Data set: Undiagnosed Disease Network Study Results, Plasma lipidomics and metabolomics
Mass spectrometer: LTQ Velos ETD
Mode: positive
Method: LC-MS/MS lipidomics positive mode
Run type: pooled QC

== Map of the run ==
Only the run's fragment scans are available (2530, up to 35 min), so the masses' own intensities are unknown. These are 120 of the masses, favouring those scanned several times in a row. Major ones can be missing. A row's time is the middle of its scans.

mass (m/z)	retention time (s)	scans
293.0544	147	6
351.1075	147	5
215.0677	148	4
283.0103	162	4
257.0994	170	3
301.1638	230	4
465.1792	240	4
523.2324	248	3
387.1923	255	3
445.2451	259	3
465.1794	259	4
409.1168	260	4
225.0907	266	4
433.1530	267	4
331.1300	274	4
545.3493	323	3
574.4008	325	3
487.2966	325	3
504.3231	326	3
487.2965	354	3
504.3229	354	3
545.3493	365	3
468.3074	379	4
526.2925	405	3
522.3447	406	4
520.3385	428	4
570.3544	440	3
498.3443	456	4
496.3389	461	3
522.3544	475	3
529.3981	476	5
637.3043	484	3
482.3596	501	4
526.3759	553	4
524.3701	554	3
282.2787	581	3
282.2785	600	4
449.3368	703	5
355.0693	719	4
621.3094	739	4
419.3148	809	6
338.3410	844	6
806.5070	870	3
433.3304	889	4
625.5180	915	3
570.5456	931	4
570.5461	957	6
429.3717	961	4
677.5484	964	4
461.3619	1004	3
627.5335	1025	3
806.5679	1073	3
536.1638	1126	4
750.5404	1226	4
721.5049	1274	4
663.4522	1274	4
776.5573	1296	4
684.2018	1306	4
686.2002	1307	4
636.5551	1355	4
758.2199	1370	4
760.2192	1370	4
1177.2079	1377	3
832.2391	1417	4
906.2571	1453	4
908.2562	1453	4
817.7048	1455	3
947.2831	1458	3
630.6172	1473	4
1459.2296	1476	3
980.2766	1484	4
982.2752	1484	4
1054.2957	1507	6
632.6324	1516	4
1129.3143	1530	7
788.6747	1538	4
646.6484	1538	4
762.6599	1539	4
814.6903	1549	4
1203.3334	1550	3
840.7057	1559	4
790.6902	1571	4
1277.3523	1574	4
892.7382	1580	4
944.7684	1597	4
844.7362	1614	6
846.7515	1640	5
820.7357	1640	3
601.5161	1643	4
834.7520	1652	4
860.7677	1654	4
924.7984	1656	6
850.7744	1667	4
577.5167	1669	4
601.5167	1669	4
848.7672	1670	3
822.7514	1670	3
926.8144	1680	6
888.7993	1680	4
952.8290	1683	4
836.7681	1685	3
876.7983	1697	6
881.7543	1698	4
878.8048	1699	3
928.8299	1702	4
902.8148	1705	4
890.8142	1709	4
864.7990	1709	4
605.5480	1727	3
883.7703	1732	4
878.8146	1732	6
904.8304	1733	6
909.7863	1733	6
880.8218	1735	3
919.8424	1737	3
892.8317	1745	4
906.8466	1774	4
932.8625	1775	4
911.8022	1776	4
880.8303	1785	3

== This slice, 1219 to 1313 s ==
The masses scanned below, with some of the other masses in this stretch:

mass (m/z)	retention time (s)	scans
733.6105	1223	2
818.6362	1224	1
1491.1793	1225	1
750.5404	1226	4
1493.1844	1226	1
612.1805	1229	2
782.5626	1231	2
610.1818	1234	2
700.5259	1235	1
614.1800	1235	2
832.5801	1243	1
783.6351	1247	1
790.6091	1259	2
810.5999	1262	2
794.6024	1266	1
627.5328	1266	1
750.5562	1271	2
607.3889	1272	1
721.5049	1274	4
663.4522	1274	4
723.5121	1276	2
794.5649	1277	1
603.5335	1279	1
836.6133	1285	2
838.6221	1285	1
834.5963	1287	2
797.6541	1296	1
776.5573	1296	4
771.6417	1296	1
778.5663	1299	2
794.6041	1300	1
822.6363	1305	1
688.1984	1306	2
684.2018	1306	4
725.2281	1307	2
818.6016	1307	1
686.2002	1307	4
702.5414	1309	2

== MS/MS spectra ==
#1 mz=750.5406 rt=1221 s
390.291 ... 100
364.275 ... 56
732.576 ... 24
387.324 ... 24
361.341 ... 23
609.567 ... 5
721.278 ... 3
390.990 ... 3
A weak lead: PE 38:4, C43H78NO8P, [M+H-H2O]+. A better scan would help confirm this.
Annotated peaks: 387.324 C26H43O2+

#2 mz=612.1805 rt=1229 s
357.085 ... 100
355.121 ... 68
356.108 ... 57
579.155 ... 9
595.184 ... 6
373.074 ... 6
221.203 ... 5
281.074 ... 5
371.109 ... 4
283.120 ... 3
Reads as siloxane background ion. A better scan would help confirm this.

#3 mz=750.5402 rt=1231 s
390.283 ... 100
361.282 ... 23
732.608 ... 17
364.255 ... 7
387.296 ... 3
Best ion formula, uncertain: C43H77NO7P+.

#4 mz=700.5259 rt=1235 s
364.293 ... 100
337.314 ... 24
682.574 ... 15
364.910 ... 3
Best ion formula, uncertain: C39H75NO7P+. A better scan would help confirm this. Much of the strong signal is not assigned to this ion.

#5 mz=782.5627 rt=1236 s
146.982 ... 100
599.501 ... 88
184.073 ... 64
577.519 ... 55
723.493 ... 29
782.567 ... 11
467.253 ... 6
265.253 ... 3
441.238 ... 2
Lipid PC 34:1 (C42H82NO8P, [M+Na]+); chains and positions are not fixed.
Annotated peaks: 146.982 C2H5NaO4P+ | 467.253 C23H41NaO6P+ | 577.519 C37H69O4+ | 723.493 C39H73NaO8P+ (loss of C3H9N) | 782.567 C42H82NNaO8P+ precursor

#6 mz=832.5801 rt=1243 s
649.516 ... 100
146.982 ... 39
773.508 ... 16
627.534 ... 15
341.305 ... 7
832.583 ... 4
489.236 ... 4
A weak lead: PC 38:4, C46H84NO8P, [M+Na]+.
Annotated peaks: 146.982 C2H5NaO4P+ | 341.305 C21H41O3+ | 489.236 C25H39NaO6P+ | 773.508 C43H75NaO8P+ (loss of C3H9N) | 832.583 C46H84NNaO8P+ precursor

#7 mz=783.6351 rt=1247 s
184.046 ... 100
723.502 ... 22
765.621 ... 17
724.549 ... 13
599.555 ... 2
Best ion formula, uncertain: C45H88N2O6P+. A better scan would help confirm this.

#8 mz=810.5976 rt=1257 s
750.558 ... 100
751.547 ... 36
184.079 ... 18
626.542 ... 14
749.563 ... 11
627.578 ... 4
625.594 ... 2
Best ion formula, uncertain: C46H85NO8P+.

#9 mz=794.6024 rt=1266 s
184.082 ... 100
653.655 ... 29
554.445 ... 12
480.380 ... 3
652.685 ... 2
Best ion formula, uncertain: C46H85NO7P+. A better scan would help confirm this.

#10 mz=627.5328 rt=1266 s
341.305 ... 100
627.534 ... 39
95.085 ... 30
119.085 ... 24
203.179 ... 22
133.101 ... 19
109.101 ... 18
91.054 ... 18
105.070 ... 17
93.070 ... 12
C41H71O4+; most likely C41H72O5 as [M+H-H2O]+. No structure assigned.
Annotated peaks: 91.054 C7H7+ | 93.070 C7H9+ | 95.085 C7H11+ | 105.070 C8H9+ | 109.101 C8H13+ | 119.085 C9H11+ | 133.101 C10H13+ | 203.179 C15H23+ | 341.305 C21H41O3+ | 627.534 C41H71O4+ precursor

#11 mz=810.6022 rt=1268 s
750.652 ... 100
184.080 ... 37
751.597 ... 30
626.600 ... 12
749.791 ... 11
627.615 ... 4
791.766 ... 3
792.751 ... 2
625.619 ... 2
Best ion formula, uncertain: C46H85NO8P+. A better scan would help confirm this. Much of the strong signal is not assigned to this ion.

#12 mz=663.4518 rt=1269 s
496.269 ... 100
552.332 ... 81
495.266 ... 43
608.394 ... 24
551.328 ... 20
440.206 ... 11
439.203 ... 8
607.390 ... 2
Likely Tris(2,4-di-tert-butylphenyl)phosphate, CC(C)(C)c1ccc(OP(=O)(Oc2ccc(C(C)(C)C)cc2C(C)(C)C)Oc2ccc(C(C)(C)C)cc2C(C)(C)C)c(C(C)(C)C)c1 (C42H63O4P, [M+H]+).

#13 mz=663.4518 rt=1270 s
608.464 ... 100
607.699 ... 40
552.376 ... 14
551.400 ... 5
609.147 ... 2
Ion formula C42H64O4P+; adduct and structure open. A better scan would help confirm this. Much of the strong signal is not assigned to this ion.

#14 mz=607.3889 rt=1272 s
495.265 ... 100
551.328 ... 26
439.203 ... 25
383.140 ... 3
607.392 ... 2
C38H56O4P+; most likely C38H55O4P as [M+H]+. No structure assigned.
Ranked candidates for C38H55O4P [M+H]+: CC(C)(C)c1ccc(OP(=O)(Oc2ccc(C(C)(C)C)cc2C(C)(C)C)Oc2ccc(C(C)(C)C)cc2C(C)(C)C)cc1 (in silico) (0.16) | (2-tert-butylphenyl) bis(2,4-ditert-butylphenyl) phosphate, CC(C)(C)c1ccc(OP(=O)(Oc2ccccc2C(C)(C)C)Oc2ccc(C(C)(C)C)cc2C(C)(C)C)c(C(C)(C)C)c1 (0.04) | something else (0.80)
Annotated peaks: 439.203 C26H32O4P+ | 495.265 C30H40O4P+ | 551.328 C34H48O4P+ (loss of C4H8) | 607.392 C38H56O4P+ precursor

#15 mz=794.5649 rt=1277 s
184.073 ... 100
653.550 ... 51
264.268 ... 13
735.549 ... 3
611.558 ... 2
Ion formula C45H81NO8P+; adduct and structure open.
Annotated peaks: 184.073 C5H15NO4P+ | 264.268 C18H34N+ | 653.550 C43H73O4+

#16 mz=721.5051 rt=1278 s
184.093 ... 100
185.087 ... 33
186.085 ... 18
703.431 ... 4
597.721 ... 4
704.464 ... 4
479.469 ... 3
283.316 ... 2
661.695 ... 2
Best ion formula, uncertain: C38H73O12+. A better scan would help confirm this. Much of the strong signal is not assigned to this ion.

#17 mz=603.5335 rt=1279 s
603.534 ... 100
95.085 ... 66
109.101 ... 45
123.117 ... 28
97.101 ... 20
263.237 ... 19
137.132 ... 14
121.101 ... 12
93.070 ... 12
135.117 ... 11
Ion formula C39H71O4+; adduct and structure open.
Annotated peaks: 93.070 C7H9+ | 95.085 C7H11+ | 97.101 C7H13+ | 109.101 C8H13+ | 121.101 C9H13+ | 123.117 C9H15+ | 135.117 C10H15+ | 137.132 C10H17+ | 263.237 C18H31O+ | 603.534 C39H71O4+ precursor

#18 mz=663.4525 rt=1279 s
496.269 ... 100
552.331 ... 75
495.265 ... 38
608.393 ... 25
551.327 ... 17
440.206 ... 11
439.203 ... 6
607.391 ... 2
Likely Tris(2,4-di-tert-butylphenyl)phosphate, CC(C)(C)c1ccc(OP(=O)(Oc2ccc(C(C)(C)C)cc2C(C)(C)C)Oc2ccc(C(C)(C)C)cc2C(C)(C)C)c(C(C)(C)C)c1 (C42H63O4P, [M+H]+).

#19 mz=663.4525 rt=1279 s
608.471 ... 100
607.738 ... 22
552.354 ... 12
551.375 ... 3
Ion formula C42H64O4P+; adduct and structure open. A better scan would help confirm this. Much of the strong signal is not assigned to this ion.

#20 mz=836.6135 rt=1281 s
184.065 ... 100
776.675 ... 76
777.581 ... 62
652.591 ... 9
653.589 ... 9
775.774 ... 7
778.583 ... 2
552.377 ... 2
Best ion formula, uncertain: C48H87NO8P+. A better scan would help confirm this.
Annotated peaks: 777.581 C46H82O7P+ (loss of C2H5NO)

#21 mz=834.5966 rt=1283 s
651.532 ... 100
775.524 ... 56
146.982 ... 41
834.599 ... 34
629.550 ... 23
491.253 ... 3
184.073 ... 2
Best ion formula, uncertain: C46H86NNaO8P+.
Annotated peaks: 146.982 C2H5NaO4P+ | 629.550 C41H73O4+ | 775.524 C43H77NaO8P+ (loss of C3H9N) | 834.599 C46H86NNaO8P+ precursor

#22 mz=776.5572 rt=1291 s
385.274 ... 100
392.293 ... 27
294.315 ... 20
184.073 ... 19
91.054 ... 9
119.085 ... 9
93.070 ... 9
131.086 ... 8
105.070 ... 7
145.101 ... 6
Ion formula C45H79NO7P+; adduct and structure open.
Annotated peaks: 91.054 C7H7+ | 93.070 C7H9+ | 105.070 C8H9+ | 119.085 C9H11+ | 131.086 C10H11+ | 145.101 C11H13+ | 184.073 C5H15NO4P+ | 294.315 C20H40N+ | 385.274 C25H37O3+ | 392.293 C20H43NO4P+

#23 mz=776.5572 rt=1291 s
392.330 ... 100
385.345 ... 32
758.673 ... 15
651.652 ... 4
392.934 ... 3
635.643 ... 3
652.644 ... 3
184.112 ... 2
Ion formula C45H79NO7P+; adduct and structure open. A better scan would help confirm this.
Annotated peaks: 385.345 C27H45O+

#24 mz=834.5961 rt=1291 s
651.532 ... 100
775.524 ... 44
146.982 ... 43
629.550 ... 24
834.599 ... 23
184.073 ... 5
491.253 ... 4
Best ion formula, uncertain: C46H86NNaO8P+.
Annotated peaks: 146.982 C2H5NaO4P+ | 629.550 C41H73O4+ | 775.524 C43H77NaO8P+ (loss of C3H9N) | 834.599 C46H86NNaO8P+ precursor

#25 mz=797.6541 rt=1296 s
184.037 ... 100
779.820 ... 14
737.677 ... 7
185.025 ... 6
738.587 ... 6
Probably SM 41:3;O2, C46H89N2O6P, as [M+H]+. A better scan would help confirm this.
Annotated peaks: 184.037 C4H11NO5P+

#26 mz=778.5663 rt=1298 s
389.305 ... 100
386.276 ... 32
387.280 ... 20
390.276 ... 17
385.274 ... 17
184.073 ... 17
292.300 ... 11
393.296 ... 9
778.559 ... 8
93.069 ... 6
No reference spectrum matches. No confident formula. Low-mass fragments fit 93.069 C7H9+.

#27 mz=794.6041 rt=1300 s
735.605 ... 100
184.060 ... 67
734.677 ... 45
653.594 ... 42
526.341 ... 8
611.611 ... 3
Best ion formula, uncertain: C46H85NO7P+.
Annotated peaks: 184.060 C8H10NO4+ | 735.605 C45H84O5P+ (loss of CHNO2)

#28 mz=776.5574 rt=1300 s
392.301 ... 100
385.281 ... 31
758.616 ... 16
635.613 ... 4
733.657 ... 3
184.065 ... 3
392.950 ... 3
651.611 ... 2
Ion formula C45H79NO7P+; adduct and structure open.

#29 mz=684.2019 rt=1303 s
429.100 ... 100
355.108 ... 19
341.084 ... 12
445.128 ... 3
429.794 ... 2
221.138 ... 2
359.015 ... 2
Reads as siloxane background ion. A better scan would help confirm this.

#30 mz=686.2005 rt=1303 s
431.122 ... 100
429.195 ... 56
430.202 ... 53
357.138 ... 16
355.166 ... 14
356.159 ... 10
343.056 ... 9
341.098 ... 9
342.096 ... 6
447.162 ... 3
Reads as siloxane background ion. A better scan would help confirm this.

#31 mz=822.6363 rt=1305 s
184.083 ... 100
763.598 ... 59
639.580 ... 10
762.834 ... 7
Best ion formula, uncertain: C48H89NO7P+. A better scan would help confirm this.

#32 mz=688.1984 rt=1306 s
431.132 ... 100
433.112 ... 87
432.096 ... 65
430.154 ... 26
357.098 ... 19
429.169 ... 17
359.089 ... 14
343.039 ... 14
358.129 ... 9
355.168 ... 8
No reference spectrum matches. Ranked ion formulas (unconfirmed): C29H39NO16P+ 0.25.

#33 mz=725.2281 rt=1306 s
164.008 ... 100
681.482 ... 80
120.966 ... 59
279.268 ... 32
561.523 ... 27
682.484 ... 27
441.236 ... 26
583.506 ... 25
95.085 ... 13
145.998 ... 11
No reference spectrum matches. No confident formula. Low-mass fragments fit 95.085 C7H11+.

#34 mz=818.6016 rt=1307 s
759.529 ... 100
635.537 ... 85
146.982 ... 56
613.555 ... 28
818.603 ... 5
C46H86NNaO7P+; most likely C46H86NO7P as [M+Na]+. No structure assigned.
Annotated peaks: 146.982 C2H5NaO4P+ | 613.555 C41H73O3+ | 759.529 C43H77NaO7P+ (loss of C3H9N) | 818.603 C46H86NNaO7P+ precursor

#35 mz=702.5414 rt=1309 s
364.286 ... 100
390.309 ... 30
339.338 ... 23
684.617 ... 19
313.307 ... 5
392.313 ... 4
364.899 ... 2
Best ion formula, uncertain: C39H77NO7P+. A better scan would help confirm this.

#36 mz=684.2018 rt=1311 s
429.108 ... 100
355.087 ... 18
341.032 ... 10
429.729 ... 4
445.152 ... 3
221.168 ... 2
Reads as siloxane background ion. A better scan would help confirm this.

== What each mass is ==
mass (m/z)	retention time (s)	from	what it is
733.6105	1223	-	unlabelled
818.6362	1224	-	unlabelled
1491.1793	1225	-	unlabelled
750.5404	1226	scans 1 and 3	tentatively PE 38:4, C43H78NO8P [M+H-H2O]+
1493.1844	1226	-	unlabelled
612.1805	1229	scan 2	probably a siloxane background ion
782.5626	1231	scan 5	PC 34:1, C42H82NO8P [M+Na]+
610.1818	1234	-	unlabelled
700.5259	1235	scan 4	tentatively C39H75NO7P+ (the spectrum may be mixed)
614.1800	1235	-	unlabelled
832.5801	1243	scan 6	tentatively PC 38:4, C46H84NO8P [M+Na]+
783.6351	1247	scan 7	tentatively C45H88N2O6P+
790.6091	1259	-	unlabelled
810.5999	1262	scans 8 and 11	tentatively C46H85NO8P+
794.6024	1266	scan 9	tentatively C46H85NO7P+
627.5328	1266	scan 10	probably C41H72O5 [M+H-H2O]+
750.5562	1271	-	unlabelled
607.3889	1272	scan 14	probably C38H55O4P [M+H]+
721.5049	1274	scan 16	tentatively C38H73O12+ (the spectrum may be mixed)
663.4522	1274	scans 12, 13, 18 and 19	likely Tris(2,4-di-tert-butylphenyl)phosphate, C42H63O4P [M+H]+, usually a lab contaminant
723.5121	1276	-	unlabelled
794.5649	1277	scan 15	C45H81NO8P+
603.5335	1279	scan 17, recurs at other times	C39H71O4+ (perhaps background, or a peak's tail)
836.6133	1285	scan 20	tentatively C48H87NO8P+
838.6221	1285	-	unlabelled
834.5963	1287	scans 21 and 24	tentatively C46H86NNaO8P+
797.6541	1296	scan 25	likely SM 41:3;O2, C46H89N2O6P [M+H]+
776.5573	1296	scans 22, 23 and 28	C45H79NO7P+
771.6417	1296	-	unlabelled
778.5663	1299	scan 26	unlabelled
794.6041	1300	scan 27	tentatively C46H85NO7P+
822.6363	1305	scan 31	tentatively C48H89NO7P+
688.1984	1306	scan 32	unlabelled
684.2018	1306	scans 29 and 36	probably a siloxane background ion
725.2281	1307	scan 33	unlabelled
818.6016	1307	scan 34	probably C46H86NO7P [M+Na]+
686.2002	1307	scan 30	probably a siloxane background ion
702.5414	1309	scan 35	tentatively C39H77NO7P+